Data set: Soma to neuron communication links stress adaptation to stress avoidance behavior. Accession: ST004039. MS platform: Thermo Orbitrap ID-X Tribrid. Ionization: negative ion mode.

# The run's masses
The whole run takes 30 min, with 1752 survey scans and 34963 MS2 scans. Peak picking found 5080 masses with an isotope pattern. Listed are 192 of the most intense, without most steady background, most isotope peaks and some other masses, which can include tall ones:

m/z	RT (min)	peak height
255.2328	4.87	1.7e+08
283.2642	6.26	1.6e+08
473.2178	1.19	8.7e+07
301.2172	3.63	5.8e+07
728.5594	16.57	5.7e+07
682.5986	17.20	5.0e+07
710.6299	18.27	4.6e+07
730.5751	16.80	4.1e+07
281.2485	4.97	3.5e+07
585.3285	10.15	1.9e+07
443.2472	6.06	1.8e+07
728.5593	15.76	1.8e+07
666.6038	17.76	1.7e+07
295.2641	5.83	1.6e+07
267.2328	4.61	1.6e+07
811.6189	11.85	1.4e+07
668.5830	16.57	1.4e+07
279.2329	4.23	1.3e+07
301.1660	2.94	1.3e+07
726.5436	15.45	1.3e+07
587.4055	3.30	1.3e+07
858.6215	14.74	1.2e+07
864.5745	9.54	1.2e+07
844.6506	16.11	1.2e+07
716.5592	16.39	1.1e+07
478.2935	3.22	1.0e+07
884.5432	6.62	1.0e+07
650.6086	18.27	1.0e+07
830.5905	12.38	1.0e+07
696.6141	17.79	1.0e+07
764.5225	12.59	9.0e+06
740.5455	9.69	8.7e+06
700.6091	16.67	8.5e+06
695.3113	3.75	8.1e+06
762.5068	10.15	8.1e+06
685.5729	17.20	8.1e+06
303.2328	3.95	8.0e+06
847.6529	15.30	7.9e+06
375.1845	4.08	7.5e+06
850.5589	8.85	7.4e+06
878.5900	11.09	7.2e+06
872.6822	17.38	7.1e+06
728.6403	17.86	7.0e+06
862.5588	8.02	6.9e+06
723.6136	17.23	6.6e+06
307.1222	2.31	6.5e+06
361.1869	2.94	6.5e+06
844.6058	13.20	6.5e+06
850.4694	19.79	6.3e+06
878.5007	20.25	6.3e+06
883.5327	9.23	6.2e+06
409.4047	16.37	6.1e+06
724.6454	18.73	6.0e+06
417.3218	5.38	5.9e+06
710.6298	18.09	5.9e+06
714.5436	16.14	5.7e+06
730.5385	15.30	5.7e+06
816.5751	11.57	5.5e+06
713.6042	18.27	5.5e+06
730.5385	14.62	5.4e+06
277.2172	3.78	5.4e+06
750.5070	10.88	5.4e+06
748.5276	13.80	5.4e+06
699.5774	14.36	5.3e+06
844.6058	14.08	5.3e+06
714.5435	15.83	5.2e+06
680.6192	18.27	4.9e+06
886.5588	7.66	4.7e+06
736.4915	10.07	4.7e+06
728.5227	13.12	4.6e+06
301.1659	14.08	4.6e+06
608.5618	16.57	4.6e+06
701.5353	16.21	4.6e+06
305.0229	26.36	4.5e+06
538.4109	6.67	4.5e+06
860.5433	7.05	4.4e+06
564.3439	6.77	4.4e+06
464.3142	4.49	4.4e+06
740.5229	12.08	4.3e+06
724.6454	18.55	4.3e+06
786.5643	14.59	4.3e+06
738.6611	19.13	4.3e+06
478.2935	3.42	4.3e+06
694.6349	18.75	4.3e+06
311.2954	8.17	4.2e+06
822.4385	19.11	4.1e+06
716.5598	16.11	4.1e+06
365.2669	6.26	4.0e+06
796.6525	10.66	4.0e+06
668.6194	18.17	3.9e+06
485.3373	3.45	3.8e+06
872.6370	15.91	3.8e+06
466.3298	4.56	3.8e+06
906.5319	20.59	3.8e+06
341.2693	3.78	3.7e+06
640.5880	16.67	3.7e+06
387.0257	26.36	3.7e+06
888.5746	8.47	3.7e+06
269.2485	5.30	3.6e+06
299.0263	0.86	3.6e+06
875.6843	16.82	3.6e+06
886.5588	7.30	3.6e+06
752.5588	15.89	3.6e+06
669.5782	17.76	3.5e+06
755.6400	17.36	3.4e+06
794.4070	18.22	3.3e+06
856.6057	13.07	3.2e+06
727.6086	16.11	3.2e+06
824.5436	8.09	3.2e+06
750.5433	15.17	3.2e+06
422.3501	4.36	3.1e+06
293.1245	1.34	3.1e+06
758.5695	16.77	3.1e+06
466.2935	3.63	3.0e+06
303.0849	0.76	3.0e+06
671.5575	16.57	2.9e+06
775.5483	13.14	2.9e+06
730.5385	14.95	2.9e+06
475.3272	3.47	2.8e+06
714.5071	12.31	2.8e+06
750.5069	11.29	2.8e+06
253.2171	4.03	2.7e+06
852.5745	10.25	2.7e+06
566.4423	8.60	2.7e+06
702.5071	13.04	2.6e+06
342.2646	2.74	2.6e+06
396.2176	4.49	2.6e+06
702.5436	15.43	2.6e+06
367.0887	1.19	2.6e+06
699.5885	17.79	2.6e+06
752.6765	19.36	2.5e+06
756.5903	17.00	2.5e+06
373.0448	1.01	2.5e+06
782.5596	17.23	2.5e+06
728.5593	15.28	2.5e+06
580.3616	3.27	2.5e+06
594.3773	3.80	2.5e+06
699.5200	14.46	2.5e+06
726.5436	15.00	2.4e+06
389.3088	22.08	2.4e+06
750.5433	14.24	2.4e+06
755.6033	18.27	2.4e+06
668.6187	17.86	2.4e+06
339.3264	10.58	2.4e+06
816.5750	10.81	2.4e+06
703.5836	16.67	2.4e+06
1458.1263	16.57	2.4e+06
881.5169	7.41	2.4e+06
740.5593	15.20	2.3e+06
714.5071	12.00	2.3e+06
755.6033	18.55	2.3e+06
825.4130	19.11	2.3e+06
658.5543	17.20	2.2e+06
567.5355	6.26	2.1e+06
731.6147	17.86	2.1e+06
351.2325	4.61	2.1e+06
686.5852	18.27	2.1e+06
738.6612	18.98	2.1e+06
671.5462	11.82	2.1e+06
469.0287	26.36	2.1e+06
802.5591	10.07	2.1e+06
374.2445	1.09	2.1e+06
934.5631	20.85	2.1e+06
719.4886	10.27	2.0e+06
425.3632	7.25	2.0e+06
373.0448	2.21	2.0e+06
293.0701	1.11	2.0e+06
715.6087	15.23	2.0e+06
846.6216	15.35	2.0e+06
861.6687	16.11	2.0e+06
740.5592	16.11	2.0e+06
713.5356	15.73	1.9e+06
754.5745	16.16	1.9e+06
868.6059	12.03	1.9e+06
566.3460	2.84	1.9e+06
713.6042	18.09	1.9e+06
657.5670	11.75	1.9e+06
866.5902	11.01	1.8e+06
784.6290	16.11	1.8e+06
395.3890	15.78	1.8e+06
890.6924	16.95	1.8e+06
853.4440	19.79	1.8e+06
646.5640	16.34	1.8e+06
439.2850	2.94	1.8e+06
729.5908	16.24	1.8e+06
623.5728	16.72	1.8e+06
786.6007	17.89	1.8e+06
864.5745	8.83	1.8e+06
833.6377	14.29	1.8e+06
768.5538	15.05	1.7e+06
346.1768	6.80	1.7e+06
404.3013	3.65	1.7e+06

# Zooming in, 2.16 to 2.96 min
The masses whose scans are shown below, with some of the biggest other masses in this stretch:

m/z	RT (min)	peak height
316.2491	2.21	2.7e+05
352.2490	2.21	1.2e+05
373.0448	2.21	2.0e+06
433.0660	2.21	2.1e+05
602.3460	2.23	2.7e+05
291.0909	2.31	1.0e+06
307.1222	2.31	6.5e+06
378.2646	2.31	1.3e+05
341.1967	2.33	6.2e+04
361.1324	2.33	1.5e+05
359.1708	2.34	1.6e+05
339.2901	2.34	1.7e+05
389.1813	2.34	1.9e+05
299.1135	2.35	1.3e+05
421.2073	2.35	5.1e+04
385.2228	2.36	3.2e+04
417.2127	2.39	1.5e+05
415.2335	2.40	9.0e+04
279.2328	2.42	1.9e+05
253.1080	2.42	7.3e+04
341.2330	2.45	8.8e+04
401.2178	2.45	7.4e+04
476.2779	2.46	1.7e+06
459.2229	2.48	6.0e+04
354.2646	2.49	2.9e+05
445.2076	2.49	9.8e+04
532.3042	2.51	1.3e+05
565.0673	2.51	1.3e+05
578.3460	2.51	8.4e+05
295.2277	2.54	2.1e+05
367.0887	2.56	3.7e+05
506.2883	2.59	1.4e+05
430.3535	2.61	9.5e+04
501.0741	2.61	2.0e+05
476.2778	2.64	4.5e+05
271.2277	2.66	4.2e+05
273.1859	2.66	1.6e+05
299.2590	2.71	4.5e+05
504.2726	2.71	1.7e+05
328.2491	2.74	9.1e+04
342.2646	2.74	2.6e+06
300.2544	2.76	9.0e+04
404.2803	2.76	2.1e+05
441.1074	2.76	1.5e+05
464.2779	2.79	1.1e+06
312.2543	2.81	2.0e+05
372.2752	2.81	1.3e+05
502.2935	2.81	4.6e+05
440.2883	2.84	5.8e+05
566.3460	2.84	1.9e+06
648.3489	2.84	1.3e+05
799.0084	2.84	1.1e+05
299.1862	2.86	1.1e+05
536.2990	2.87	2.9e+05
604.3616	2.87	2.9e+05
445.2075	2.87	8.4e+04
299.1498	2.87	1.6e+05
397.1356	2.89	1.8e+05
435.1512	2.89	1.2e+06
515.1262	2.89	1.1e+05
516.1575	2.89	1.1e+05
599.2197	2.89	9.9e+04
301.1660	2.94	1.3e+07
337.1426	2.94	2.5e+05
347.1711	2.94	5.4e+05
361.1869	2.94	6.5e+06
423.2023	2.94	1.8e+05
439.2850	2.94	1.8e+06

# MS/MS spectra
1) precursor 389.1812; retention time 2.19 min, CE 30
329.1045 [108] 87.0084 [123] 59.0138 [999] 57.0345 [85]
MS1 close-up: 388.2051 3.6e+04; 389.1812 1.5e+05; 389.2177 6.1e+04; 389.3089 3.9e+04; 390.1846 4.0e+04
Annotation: Ion formula C18H29O9-; adduct and structure open. (p = 0.99).
Peaks: 57.0345: C3H5O-; 59.0138: C2H3O2-; 87.0084: C3H3O3-

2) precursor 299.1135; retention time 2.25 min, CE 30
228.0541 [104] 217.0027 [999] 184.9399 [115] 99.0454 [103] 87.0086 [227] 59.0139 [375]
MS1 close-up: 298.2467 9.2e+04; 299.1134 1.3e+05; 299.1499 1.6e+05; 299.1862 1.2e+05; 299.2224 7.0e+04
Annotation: Ion formula C14H19O7-; adduct and structure open. This ion alone may not settle the call. The spectrum may be mixed.

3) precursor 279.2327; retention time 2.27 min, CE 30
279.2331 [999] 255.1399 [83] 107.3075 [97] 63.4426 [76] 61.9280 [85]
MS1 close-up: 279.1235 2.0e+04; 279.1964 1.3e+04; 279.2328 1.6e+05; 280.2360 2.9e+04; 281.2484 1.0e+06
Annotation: Best ion formula, uncertain: C18H31O2-. This ion alone may not settle the call.

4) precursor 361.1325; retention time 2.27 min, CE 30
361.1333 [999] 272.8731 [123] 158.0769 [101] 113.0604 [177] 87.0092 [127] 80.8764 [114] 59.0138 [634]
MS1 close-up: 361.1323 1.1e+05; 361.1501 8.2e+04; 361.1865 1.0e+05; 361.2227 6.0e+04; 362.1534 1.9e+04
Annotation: Formula candidates: C16H25O7S- 0.58. If right, neutral C16H26O7S, [M-H]-. Under C16H25O7S-: assigned product ions: 113.0604 C6H9O2-, 87.0092 C3H3O3-, 59.0138 C2H3O2-. The spectrum may be mixed.

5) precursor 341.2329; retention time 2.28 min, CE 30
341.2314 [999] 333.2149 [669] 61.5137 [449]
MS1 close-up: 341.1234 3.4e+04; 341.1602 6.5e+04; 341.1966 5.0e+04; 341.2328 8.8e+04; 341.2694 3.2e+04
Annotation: Ion formula C19H33O5-; adduct and structure open. A better scan would help confirm this. Some main peaks are unassigned, so the spectrum may be mixed. The spectrum may be mixed.

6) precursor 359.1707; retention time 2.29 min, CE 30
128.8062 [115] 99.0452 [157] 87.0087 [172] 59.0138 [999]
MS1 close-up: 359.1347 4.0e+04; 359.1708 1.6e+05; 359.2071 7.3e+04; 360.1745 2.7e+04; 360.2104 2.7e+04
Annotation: Ion formula C17H27O8-; adduct and structure open. (p = 0.97).
Peaks: 59.0138: C2H3O2-; 87.0087: C3H3O3-; 99.0452: C5H7O2-

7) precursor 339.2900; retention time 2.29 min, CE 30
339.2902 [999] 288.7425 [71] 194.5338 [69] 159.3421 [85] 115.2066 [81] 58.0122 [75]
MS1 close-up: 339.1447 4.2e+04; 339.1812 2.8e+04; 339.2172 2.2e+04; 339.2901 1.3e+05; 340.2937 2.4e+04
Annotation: Best ion formula, uncertain: C21H39O3-. A better scan would help confirm this.

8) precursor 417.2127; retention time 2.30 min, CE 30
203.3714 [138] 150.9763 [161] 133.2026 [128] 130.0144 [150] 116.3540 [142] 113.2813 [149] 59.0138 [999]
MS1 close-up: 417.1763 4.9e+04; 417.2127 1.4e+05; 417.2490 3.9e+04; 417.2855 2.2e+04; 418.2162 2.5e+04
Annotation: Ion formula C20H33O9-; adduct and structure open. A better scan would help confirm this. (p = 0.95).
Peaks: 59.0138: C2H3O2-

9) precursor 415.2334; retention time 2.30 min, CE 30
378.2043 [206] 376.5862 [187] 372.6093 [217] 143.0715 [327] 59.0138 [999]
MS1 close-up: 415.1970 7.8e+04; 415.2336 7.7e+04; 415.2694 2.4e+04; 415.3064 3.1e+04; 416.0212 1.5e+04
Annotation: Best ion formula, uncertain: C21H35O8-. (p = 0.64) The spectrum may be mixed.
Peaks: 59.0138: C2H3O2-; 143.0715: C7H11O3-; 378.2043: C21H30O6-•

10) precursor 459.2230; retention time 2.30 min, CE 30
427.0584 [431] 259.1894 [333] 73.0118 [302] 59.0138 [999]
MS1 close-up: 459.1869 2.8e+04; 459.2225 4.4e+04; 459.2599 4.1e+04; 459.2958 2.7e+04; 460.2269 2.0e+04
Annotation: Best ion formula, uncertain: C22H35O10-. A better scan would help confirm this. The spectrum may be mixed.

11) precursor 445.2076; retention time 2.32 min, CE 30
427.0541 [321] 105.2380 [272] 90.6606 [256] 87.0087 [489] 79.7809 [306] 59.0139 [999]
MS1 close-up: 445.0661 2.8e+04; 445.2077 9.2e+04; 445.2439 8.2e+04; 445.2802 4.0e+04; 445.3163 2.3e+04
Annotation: Best ion formula, uncertain: C21H33O10-. A better scan would help confirm this. (p = 0.75) The spectrum may be mixed.
Peaks: 59.0139: C2H3O2-; 87.0087: C3H3O3-

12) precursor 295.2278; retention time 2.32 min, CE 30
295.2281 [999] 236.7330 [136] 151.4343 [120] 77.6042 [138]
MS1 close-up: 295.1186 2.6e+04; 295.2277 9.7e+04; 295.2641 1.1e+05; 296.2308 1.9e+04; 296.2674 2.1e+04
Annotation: Best ion formula, uncertain: C18H31O3-. A better scan would help confirm this. The spectrum may be mixed.

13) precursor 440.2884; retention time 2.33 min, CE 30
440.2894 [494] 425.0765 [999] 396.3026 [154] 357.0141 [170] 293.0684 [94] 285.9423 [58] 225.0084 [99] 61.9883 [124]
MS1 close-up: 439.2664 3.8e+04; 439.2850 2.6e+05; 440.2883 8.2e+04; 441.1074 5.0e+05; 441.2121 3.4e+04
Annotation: Ion formula C28H39O4-; adduct and structure open. What was isolated is the M+1 isotope of that ion.

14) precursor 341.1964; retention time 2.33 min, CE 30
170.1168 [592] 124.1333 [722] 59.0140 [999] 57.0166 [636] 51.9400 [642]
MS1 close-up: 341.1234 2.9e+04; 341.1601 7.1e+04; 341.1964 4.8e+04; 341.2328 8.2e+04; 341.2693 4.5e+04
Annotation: Best ion formula, uncertain: C18H29O6-. Some main peaks are unassigned, so the spectrum may be mixed. The spectrum may be mixed.

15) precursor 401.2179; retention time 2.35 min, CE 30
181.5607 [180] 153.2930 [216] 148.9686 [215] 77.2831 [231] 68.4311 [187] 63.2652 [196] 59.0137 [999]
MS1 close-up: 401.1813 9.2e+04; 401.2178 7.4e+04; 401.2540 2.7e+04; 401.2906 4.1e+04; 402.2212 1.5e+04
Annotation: Ion formula C20H33O8-; adduct and structure open. A better scan would help confirm this. Some main peaks are unassigned, so the spectrum may be mixed. The spectrum may be mixed.

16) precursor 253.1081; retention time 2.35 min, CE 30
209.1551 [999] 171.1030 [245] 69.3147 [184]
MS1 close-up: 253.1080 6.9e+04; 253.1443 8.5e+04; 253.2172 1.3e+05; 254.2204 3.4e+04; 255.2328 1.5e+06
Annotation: Best ion formula, uncertain: C13H17O5-. This ion alone may not settle the call. The spectrum may be mixed.

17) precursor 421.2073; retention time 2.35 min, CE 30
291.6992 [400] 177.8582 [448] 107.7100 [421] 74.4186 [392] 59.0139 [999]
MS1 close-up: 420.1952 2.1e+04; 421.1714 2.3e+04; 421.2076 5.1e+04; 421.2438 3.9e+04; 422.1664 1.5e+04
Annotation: Best ion formula, uncertain: C19H33O10-. Some main peaks are unassigned, so the spectrum may be mixed. The spectrum may be mixed.

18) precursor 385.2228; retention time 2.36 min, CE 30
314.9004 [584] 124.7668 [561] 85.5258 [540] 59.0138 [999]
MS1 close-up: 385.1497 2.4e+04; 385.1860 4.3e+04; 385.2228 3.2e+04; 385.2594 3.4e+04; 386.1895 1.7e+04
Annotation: Best ion formula, uncertain: C20H33O7-. A better scan would help confirm this. Some main peaks are unassigned, so the spectrum may be mixed. The spectrum may be mixed.

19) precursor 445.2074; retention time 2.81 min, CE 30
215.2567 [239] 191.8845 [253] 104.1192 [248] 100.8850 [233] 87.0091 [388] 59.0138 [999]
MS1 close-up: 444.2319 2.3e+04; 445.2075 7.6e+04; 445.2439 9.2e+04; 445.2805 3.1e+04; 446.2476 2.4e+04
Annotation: Ion formula C21H33O10-; adduct and structure open. This ion alone may not settle the call. (p = 0.95).
Peaks: 59.0138: C2H3O2-; 87.0091: C3H3O3-

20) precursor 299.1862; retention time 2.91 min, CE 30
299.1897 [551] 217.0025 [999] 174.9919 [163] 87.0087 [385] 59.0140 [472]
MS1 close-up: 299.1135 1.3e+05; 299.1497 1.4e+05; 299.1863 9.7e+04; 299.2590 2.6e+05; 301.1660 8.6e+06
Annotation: Best ion formula, uncertain: C16H27O5-. A better scan would help confirm this. The spectrum may be mixed.

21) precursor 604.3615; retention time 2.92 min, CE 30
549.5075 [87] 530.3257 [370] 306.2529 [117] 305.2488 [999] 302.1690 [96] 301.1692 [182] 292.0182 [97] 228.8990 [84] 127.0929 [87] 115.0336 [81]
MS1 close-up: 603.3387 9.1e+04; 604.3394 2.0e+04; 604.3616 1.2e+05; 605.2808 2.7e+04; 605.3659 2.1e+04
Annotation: Likely formula C28H52NO7P ([M+CH3COO]-, ion C30H55NO9P-). (p = 0.83). Class: Glycerophospholipids.
Peaks: 301.1692: C18H23NO3-•; 305.2488: C20H33O2-; 530.3257: C27H49NO7P-

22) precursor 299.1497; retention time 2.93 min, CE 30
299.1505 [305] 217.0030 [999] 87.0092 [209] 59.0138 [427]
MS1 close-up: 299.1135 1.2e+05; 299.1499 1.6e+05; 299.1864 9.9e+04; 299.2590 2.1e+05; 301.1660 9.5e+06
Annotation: Best ion formula, uncertain: C15H23O6-. This ion alone may not settle the call. The spectrum may be mixed.

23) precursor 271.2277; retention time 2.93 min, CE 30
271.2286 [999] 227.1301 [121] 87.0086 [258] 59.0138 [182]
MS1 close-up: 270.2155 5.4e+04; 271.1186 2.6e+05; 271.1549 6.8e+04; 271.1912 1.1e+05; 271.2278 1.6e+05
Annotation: Best ion formula, uncertain: C16H31O3-. (p = 0.62) The spectrum may be mixed.
Peaks: 59.0138: C2H3O2-; 87.0086: C3H3O3-; 271.2286: C16H31O3- (precursor)

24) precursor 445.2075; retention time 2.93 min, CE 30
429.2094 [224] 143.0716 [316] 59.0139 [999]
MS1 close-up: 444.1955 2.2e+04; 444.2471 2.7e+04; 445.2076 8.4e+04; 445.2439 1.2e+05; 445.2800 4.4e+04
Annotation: Best ion formula, uncertain: C21H33O10-. (p = 0.71) The spectrum may be mixed.
Peaks: 59.0139: C2H3O2-; 143.0716: C7H11O3-

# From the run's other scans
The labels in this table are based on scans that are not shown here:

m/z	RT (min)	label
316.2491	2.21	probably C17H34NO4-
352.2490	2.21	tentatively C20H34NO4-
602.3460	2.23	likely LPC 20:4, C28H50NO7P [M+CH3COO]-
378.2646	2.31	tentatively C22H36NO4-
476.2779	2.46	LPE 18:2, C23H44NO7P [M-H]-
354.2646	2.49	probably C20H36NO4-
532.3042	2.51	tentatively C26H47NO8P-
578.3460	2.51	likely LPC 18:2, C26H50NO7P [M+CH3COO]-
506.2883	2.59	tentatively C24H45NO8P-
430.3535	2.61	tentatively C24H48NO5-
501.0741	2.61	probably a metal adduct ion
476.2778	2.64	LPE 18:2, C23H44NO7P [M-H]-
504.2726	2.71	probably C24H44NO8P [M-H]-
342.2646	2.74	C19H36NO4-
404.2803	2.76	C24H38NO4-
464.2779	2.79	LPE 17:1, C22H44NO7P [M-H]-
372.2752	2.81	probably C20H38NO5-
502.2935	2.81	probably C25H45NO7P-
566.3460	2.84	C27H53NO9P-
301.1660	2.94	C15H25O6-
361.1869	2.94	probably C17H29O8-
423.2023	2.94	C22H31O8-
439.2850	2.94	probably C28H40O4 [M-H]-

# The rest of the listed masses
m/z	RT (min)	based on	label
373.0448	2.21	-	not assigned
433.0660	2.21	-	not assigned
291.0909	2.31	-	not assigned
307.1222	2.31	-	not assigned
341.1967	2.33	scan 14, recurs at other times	tentatively C18H29O6- (the spectrum may be mixed) (perhaps background, or a peak's tail)
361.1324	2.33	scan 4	not assigned
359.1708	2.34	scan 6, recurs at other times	C17H27O8- (perhaps background, or a peak's tail)
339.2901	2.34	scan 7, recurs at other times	tentatively C21H39O3- (perhaps background, or a peak's tail)
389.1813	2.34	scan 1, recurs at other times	C18H29O9- (perhaps background, or a peak's tail)
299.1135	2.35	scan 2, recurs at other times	probably C14H19O7- (the spectrum may be mixed) (perhaps background, or a peak's tail)
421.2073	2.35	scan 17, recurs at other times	tentatively C19H33O10- (the spectrum may be mixed) (perhaps background, or a peak's tail)
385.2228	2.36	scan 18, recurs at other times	tentatively C20H33O7- (the spectrum may be mixed) (perhaps background, or a peak's tail)
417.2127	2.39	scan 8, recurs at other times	probably C20H33O9- (perhaps background, or a peak's tail)
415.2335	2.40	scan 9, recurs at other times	tentatively C21H35O8- (the spectrum may be mixed) (perhaps background, or a peak's tail)
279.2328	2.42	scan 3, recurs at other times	tentatively C18H31O2- (perhaps background, or a peak's tail)
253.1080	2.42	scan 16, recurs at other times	tentatively C13H17O5- (the spectrum may be mixed) (perhaps background, or a peak's tail)
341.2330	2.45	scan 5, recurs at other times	probably C19H33O5- (the spectrum may be mixed) (perhaps background, or a peak's tail)
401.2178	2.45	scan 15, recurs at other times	probably C20H33O8- (the spectrum may be mixed) (perhaps background, or a peak's tail)
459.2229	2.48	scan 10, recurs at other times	tentatively C22H35O10- (the spectrum may be mixed) (perhaps background, or a peak's tail)
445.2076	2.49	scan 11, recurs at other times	tentatively C21H33O10- (the spectrum may be mixed) (perhaps background, or a peak's tail)
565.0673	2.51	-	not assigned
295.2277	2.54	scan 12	tentatively C18H31O3- (the spectrum may be mixed)
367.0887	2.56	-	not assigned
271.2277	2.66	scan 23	tentatively C16H31O3- (the spectrum may be mixed)
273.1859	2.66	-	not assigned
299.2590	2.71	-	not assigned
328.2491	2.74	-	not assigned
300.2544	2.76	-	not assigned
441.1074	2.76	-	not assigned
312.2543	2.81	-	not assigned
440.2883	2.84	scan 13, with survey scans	probably an isotope peak of 439.2850
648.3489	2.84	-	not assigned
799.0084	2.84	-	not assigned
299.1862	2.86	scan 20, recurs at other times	tentatively C16H27O5- (the spectrum may be mixed) (perhaps background, or a peak's tail)
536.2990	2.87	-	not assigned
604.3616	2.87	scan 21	probably C28H52NO7P [M+CH3COO]-
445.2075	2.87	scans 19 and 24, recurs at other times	probably C21H33O10- (perhaps background, or a peak's tail)
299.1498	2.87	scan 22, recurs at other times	tentatively C15H23O6- (the spectrum may be mixed) (perhaps background, or a peak's tail)
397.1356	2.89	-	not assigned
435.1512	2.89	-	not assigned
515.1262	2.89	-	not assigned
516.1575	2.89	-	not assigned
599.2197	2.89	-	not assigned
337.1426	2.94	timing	probably [M+Cl]- of the molecule that gives 301.1660 (C15H26O6)
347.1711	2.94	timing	probably [M+HCOO]- of the molecule that gives 301.1660 (C15H26O6)

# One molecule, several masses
- At 2.94 min, 3 masses probably come from one molecule, C15H26O6: 301.1660 [M-H]-, 347.1711 [M+HCOO]- and 337.1426 [M+Cl]-.